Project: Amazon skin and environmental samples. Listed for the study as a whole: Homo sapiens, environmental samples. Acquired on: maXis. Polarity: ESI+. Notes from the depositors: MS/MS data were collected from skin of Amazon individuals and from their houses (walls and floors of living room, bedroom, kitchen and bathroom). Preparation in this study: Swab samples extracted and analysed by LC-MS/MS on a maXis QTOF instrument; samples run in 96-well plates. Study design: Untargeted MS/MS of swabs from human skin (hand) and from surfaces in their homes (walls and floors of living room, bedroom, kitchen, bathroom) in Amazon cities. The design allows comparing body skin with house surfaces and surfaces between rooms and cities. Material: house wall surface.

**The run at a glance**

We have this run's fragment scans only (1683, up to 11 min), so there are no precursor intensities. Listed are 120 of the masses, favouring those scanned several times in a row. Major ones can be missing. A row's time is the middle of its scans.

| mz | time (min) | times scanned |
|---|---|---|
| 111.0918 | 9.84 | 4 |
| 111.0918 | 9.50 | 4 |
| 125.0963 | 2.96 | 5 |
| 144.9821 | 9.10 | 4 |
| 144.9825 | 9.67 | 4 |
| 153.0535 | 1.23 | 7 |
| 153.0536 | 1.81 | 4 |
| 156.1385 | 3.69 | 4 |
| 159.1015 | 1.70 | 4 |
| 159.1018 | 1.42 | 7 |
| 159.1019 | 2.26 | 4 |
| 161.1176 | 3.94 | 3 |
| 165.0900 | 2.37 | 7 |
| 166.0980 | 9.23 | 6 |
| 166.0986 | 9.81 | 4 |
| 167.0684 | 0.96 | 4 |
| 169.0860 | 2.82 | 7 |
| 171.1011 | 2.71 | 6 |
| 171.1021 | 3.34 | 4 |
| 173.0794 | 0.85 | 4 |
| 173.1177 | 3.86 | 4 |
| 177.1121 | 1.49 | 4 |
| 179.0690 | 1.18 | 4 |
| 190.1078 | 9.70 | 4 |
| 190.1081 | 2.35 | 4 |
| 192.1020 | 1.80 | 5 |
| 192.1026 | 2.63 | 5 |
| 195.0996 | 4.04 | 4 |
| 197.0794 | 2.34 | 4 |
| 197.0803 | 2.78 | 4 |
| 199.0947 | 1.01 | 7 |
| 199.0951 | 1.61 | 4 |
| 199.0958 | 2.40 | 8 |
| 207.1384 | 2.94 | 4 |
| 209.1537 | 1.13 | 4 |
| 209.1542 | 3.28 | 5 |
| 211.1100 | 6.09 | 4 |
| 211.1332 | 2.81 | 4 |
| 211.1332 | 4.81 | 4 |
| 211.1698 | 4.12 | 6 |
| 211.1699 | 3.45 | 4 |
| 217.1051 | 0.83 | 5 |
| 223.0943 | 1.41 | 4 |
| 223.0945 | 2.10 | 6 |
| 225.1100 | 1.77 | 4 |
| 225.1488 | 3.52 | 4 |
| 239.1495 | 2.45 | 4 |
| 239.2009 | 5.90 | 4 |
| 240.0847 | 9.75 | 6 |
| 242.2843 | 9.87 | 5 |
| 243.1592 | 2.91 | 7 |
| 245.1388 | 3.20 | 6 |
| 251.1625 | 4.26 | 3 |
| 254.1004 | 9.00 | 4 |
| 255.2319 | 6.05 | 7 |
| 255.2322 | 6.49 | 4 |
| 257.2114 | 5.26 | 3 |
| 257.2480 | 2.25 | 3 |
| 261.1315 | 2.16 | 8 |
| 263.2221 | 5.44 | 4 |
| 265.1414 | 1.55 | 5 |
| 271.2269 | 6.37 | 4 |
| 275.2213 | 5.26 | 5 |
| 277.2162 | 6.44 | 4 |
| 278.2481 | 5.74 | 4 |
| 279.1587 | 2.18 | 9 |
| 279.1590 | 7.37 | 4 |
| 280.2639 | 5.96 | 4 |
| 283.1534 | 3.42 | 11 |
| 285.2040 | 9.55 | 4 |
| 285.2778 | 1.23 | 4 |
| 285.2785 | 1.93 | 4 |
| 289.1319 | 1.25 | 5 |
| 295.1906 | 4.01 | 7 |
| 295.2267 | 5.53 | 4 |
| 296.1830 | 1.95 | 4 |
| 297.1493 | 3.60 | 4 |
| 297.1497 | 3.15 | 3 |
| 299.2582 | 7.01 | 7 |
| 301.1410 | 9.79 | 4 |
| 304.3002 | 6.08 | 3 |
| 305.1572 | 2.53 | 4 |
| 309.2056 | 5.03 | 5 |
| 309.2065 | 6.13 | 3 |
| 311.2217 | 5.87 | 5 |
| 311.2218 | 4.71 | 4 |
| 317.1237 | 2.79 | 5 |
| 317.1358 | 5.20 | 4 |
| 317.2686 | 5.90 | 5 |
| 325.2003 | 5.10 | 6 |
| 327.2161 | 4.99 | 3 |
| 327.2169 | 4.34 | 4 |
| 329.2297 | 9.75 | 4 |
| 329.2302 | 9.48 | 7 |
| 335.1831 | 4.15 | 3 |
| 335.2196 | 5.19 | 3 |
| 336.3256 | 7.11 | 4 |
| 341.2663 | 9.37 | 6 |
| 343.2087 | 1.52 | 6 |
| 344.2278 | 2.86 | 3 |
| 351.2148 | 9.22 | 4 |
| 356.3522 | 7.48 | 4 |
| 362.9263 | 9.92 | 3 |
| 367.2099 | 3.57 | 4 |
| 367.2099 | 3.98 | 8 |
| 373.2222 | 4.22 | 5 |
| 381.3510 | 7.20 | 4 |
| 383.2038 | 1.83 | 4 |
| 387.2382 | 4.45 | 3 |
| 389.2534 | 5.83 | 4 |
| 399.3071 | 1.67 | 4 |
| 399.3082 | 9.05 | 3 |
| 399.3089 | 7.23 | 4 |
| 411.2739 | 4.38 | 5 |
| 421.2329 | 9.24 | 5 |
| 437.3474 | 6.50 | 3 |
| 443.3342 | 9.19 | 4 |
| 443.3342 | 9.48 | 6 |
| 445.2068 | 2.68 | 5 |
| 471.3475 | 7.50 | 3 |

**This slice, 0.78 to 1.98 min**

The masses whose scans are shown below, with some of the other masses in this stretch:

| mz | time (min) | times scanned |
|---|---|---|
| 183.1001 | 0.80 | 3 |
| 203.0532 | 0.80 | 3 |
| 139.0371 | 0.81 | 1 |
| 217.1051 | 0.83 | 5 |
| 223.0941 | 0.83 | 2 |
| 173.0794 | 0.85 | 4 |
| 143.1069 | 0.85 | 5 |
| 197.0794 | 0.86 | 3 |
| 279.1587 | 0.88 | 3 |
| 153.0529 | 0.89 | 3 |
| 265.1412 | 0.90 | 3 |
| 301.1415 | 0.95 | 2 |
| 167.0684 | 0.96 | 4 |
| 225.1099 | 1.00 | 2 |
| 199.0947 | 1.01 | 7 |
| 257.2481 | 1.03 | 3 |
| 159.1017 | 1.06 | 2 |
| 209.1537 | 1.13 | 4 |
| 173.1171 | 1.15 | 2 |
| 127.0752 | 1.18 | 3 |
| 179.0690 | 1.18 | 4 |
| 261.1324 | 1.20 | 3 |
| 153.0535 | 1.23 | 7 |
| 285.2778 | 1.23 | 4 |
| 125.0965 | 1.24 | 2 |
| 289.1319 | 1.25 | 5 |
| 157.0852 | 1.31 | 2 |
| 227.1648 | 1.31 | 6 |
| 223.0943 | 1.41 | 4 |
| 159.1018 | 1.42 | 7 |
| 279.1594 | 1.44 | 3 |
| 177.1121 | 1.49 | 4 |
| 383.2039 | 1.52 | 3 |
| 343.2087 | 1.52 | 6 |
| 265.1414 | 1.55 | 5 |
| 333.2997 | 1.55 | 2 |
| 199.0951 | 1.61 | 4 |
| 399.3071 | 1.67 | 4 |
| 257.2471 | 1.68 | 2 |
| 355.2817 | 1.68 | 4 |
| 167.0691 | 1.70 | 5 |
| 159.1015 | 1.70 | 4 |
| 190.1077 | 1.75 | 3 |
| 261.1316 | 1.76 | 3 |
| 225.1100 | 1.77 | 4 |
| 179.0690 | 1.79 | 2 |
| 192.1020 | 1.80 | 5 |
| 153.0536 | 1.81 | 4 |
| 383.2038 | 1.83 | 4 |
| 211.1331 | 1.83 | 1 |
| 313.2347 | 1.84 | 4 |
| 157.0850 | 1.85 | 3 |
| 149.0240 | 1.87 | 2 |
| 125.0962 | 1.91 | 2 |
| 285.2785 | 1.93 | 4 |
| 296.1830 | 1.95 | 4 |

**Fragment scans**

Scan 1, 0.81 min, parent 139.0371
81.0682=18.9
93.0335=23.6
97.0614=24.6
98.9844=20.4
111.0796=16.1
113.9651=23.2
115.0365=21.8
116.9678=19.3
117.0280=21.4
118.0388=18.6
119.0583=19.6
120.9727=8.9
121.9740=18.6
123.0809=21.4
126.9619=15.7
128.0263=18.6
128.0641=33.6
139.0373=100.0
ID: No annotation.

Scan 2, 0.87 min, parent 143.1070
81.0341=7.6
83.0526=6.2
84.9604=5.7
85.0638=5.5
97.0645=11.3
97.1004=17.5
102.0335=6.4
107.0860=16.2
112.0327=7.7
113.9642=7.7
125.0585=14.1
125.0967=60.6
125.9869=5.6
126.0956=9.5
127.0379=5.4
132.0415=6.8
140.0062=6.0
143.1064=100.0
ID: Ion formula C8H15O2+; adduct and structure open. Confidence 1.00.
Annotated peaks:
m/z 81.0341 C5H5O+
m/z 85.0638 C5H9O+ (loss of C3H6O)
m/z 97.0645 C6H9O+ (loss of C2H6O)
m/z 97.1004 C7H13+ (loss of CH2O2)
m/z 107.0860 C8H11+ (loss of 2 H2O)
m/z 125.0967 C8H13O+ (loss of H2O)
m/z 143.1064 C8H15O2+ precursor
Structure candidates for C8H14O2 [M+H]+, most likely first:
CCCC1CCCC(=O)O1 23%
gamma-Octanolactone, CCCCC1CCC(=O)O1 15%
6,7-dimethyloxepan-2-one, CC1CCCC(=O)OC1C 7%
3-Butyldihydrofuran-2(3H)-one, CCCCC1CCOC1=O 3%
none of these 52%

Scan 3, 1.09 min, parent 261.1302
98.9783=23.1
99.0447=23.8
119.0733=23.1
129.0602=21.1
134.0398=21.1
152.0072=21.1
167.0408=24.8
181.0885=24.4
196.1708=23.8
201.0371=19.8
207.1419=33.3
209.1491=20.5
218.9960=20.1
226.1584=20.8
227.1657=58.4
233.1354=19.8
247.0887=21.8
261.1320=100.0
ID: Neutral losses: CO to 233.1354.

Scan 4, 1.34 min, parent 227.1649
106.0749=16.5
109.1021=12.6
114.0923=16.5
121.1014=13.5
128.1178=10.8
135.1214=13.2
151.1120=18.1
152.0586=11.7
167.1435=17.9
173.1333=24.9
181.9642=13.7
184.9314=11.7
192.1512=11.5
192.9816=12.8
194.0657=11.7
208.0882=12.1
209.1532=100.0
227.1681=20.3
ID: Ion formula C13H23O3+; adduct and structure open. Confidence 0.99.
Annotated peaks:
m/z 109.1021 C8H13+
m/z 121.1014 C9H13+
m/z 151.1120 C10H15O+ (loss of C3H8O2)
m/z 167.1435 C11H19O+ (loss of C2H4O2)
m/z 173.1333 C13H17+ (loss of 3 H2O)
m/z 192.1512 C13H20O+•
m/z 209.1532 C13H21O2+ (loss of H2O)

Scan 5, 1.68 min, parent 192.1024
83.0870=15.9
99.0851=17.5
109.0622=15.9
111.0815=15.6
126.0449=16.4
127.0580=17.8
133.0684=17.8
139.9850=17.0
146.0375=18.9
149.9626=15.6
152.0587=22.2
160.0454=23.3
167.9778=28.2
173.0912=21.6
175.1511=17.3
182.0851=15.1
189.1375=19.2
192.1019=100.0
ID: Best ion formula, uncertain: C11H14NO2+. Some main peaks are unassigned, so the spectrum may be mixed.

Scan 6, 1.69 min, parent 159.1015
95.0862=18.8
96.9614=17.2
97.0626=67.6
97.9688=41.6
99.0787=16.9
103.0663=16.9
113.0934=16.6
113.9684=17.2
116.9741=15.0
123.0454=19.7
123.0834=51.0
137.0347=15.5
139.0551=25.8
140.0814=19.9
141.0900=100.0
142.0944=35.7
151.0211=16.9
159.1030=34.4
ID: Ion formula C8H15O3+; adduct and structure open. Some main peaks are unassigned, so the spectrum may be mixed.

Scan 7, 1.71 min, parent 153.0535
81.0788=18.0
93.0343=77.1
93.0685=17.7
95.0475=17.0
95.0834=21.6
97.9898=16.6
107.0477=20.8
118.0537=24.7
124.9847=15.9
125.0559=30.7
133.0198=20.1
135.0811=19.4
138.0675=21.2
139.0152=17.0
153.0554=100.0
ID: Neutral losses: CH2O2 to 107.0477. Fragments with one fitting formula: 93.0343 C6H5O+.

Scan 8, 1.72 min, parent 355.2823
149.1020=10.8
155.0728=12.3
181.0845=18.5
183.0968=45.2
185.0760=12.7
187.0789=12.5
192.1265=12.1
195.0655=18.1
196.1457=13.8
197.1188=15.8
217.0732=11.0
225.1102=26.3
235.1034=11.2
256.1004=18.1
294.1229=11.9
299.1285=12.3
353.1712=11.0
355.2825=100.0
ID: Not annotated.

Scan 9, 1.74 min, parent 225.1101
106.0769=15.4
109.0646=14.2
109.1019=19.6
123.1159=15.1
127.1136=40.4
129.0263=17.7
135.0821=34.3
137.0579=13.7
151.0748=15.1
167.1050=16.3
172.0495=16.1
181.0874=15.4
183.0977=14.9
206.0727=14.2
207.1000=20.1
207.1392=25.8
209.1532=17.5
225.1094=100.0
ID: Best ion formula, uncertain: C10H18NaO4+. This scan alone may not settle the call.

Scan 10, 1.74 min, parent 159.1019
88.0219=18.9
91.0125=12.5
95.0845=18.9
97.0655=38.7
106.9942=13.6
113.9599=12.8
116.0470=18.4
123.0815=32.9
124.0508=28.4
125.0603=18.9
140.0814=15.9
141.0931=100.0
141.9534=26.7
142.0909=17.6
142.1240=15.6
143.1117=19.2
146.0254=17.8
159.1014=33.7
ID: Likely formula C8H14O3 ([M+H]+, ion C8H15O3+).

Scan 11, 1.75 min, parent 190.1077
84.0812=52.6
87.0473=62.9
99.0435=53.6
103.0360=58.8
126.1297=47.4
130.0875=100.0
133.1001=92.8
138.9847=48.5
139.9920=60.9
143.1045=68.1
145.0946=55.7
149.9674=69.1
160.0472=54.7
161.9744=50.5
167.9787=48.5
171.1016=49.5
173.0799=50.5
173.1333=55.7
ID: Neutral losses: NH3 to 173.0799, C2H4O2 to 130.0875, C3H9NO2 to 99.0435. Fragments with one fitting formula: 84.0812 C5H10N+.

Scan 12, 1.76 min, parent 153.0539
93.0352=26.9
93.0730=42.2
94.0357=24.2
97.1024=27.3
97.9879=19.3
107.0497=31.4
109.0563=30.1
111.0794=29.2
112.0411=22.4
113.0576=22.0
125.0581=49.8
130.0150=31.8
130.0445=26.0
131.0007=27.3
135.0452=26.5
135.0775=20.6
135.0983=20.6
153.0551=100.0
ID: Best ion formula, uncertain: C8H9O3+. This scan alone may not settle the call. Some main peaks are unassigned, so the spectrum may be mixed.

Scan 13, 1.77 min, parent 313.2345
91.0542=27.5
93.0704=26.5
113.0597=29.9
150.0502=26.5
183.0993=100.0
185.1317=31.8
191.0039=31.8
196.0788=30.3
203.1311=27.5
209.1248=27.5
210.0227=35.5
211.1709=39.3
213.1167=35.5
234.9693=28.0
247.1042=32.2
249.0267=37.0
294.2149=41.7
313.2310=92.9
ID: Fragments with one fitting formula: 93.0704 C7H9+, 91.0542 C7H7+.

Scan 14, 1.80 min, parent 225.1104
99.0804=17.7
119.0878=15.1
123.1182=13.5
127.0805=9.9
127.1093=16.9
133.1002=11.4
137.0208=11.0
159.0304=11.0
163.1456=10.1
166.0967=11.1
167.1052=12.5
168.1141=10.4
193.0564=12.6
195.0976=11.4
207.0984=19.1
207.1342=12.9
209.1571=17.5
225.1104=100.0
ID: Best ion formula, uncertain: C10H18NaO4+.

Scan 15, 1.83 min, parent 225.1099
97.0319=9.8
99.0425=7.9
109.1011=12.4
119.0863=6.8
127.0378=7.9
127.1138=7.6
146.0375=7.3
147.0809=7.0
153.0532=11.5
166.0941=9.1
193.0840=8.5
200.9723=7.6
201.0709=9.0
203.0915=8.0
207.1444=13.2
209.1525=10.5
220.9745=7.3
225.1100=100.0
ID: Best ion formula, uncertain: C10H18NaO4+. This scan alone may not settle the call.

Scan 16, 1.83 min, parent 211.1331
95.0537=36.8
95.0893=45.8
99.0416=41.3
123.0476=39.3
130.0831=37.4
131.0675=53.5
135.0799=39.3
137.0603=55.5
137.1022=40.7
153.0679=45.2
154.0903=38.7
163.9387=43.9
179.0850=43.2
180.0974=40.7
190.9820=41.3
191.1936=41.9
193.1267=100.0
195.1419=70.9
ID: Best ion formula, uncertain: C12H19O3+. Some main peaks are unassigned, so the spectrum may be mixed.

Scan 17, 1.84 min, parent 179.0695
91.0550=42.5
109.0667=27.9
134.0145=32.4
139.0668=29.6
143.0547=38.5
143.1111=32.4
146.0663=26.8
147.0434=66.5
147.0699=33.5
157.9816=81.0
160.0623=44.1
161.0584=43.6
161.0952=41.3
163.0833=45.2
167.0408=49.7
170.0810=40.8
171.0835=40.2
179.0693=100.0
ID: Best ion formula, uncertain: C10H11O3+. The call may need more than this one scan. Some main peaks are unassigned, so the spectrum may be mixed.

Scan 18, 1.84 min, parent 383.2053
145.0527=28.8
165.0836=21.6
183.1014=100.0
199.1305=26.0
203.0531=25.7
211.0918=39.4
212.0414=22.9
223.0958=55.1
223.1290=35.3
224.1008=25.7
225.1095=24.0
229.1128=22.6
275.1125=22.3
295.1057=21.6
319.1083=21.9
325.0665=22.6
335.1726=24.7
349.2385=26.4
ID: No confident match or formula.

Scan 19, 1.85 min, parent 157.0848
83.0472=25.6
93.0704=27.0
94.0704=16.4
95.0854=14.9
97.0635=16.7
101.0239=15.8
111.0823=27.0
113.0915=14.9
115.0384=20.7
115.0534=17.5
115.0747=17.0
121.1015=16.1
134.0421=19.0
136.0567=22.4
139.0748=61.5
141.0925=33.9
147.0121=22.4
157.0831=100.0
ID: Best ion formula, uncertain: C6H14NaO3+. This scan alone may not settle the call.

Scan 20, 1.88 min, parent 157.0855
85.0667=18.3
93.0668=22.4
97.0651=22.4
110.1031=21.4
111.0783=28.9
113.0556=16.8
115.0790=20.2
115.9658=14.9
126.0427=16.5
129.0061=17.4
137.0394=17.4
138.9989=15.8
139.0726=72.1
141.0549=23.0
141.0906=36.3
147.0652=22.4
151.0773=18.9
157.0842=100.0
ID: Neutral losses: CH5N to 126.0427, C2H4O2 to 97.0651. Fragments with one fitting formula: 141.0549 C7H9O3+, 97.0651 C6H9O+.

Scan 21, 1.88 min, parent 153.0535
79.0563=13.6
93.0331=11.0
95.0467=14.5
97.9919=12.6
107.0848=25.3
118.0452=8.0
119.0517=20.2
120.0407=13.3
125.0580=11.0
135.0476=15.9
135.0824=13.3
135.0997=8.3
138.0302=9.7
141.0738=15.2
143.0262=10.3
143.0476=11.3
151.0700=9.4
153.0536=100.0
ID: Neutral losses: CO to 125.0580, C2H4O2 to 93.0331.

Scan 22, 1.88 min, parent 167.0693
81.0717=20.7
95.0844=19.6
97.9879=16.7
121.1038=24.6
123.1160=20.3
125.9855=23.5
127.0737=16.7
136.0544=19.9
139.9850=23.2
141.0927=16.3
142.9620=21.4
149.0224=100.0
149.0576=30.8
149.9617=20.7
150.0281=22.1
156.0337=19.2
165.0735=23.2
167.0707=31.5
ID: Ion formula C9H11O3+; adduct and structure open. This scan alone may not settle the call. Some main peaks are unassigned, so the spectrum may be mixed.

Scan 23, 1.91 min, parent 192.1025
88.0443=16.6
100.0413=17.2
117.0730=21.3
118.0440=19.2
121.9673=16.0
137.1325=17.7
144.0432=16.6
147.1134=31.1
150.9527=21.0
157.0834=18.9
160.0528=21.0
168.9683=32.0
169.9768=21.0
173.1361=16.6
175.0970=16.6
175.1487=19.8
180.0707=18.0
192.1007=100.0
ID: Best ion formula, uncertain: C11H14NO2+. Some main peaks are unassigned, so the spectrum may be mixed.

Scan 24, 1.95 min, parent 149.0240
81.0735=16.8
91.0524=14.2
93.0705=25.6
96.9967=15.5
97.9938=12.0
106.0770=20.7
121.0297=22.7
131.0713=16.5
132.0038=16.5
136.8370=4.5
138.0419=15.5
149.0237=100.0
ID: Best ion formula, uncertain: C8H5O3+. This scan alone may not settle the call.

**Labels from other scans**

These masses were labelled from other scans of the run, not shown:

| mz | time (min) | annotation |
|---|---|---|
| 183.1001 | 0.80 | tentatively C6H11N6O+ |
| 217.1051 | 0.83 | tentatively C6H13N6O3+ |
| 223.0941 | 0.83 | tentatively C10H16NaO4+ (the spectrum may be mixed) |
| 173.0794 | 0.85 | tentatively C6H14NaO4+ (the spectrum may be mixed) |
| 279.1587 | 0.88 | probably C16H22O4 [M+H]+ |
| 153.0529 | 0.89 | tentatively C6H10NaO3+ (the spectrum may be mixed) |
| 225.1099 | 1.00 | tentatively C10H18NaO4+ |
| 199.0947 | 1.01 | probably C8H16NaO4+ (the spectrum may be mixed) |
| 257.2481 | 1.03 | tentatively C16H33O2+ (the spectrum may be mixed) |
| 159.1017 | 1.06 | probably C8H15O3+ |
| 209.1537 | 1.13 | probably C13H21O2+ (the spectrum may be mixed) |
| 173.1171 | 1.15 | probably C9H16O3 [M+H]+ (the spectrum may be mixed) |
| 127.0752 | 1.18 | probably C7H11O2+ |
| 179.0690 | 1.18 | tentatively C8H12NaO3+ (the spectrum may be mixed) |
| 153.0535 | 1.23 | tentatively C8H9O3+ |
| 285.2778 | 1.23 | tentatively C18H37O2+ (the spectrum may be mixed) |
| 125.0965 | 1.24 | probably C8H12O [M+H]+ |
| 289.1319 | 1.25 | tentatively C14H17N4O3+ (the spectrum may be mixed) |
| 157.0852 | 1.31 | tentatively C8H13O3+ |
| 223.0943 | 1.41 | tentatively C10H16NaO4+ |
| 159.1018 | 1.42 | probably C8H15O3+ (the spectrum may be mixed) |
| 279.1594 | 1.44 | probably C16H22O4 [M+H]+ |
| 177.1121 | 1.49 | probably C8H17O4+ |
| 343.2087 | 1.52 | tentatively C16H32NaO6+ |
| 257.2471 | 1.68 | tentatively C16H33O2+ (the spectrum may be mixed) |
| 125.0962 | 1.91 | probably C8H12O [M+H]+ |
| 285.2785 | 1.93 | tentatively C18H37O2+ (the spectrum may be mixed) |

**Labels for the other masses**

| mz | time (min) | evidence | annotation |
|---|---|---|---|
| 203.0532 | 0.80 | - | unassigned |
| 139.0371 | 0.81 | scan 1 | unassigned |
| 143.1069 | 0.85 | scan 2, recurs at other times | C8H15O2+ (perhaps background, or a peak's tail) |
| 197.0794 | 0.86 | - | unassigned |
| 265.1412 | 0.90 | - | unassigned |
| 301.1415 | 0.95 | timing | probably [M+Na]+ of the molecule that gives 279.1587 (C16H22O4) |
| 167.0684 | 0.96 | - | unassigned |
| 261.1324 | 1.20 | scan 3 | unassigned |
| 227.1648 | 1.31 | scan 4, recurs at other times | C13H23O3+ (perhaps background, or a peak's tail) |
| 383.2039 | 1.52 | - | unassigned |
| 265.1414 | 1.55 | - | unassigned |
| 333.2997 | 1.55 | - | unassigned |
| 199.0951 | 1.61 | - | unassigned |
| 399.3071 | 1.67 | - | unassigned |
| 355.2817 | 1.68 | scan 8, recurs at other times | unassigned (perhaps background, or a peak's tail) |
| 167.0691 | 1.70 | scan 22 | probably C9H11O3+ (the spectrum may be mixed) |
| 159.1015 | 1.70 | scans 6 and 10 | probably C8H14O3 [M+H]+ |
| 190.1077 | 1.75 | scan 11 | unassigned |
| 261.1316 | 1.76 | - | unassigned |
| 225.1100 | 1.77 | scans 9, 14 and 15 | tentatively C10H18NaO4+ |
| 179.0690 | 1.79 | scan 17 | tentatively C10H11O3+ (the spectrum may be mixed) |
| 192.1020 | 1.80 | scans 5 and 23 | tentatively C11H14NO2+ (the spectrum may be mixed) |
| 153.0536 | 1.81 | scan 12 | tentatively C8H9O3+ (the spectrum may be mixed) |
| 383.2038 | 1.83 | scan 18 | unassigned |
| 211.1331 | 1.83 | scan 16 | tentatively C12H19O3+ (the spectrum may be mixed) |
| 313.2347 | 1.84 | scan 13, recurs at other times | unassigned (perhaps background, or a peak's tail) |
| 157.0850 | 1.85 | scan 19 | tentatively C6H14NaO3+ |
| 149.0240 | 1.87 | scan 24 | tentatively C8H5O3+ |
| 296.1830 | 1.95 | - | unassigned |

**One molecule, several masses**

- At 0.88 min, 2 masses probably come from one molecule, C16H22O4: 279.1587 [M+H]+ and 301.1415 [M+Na]+.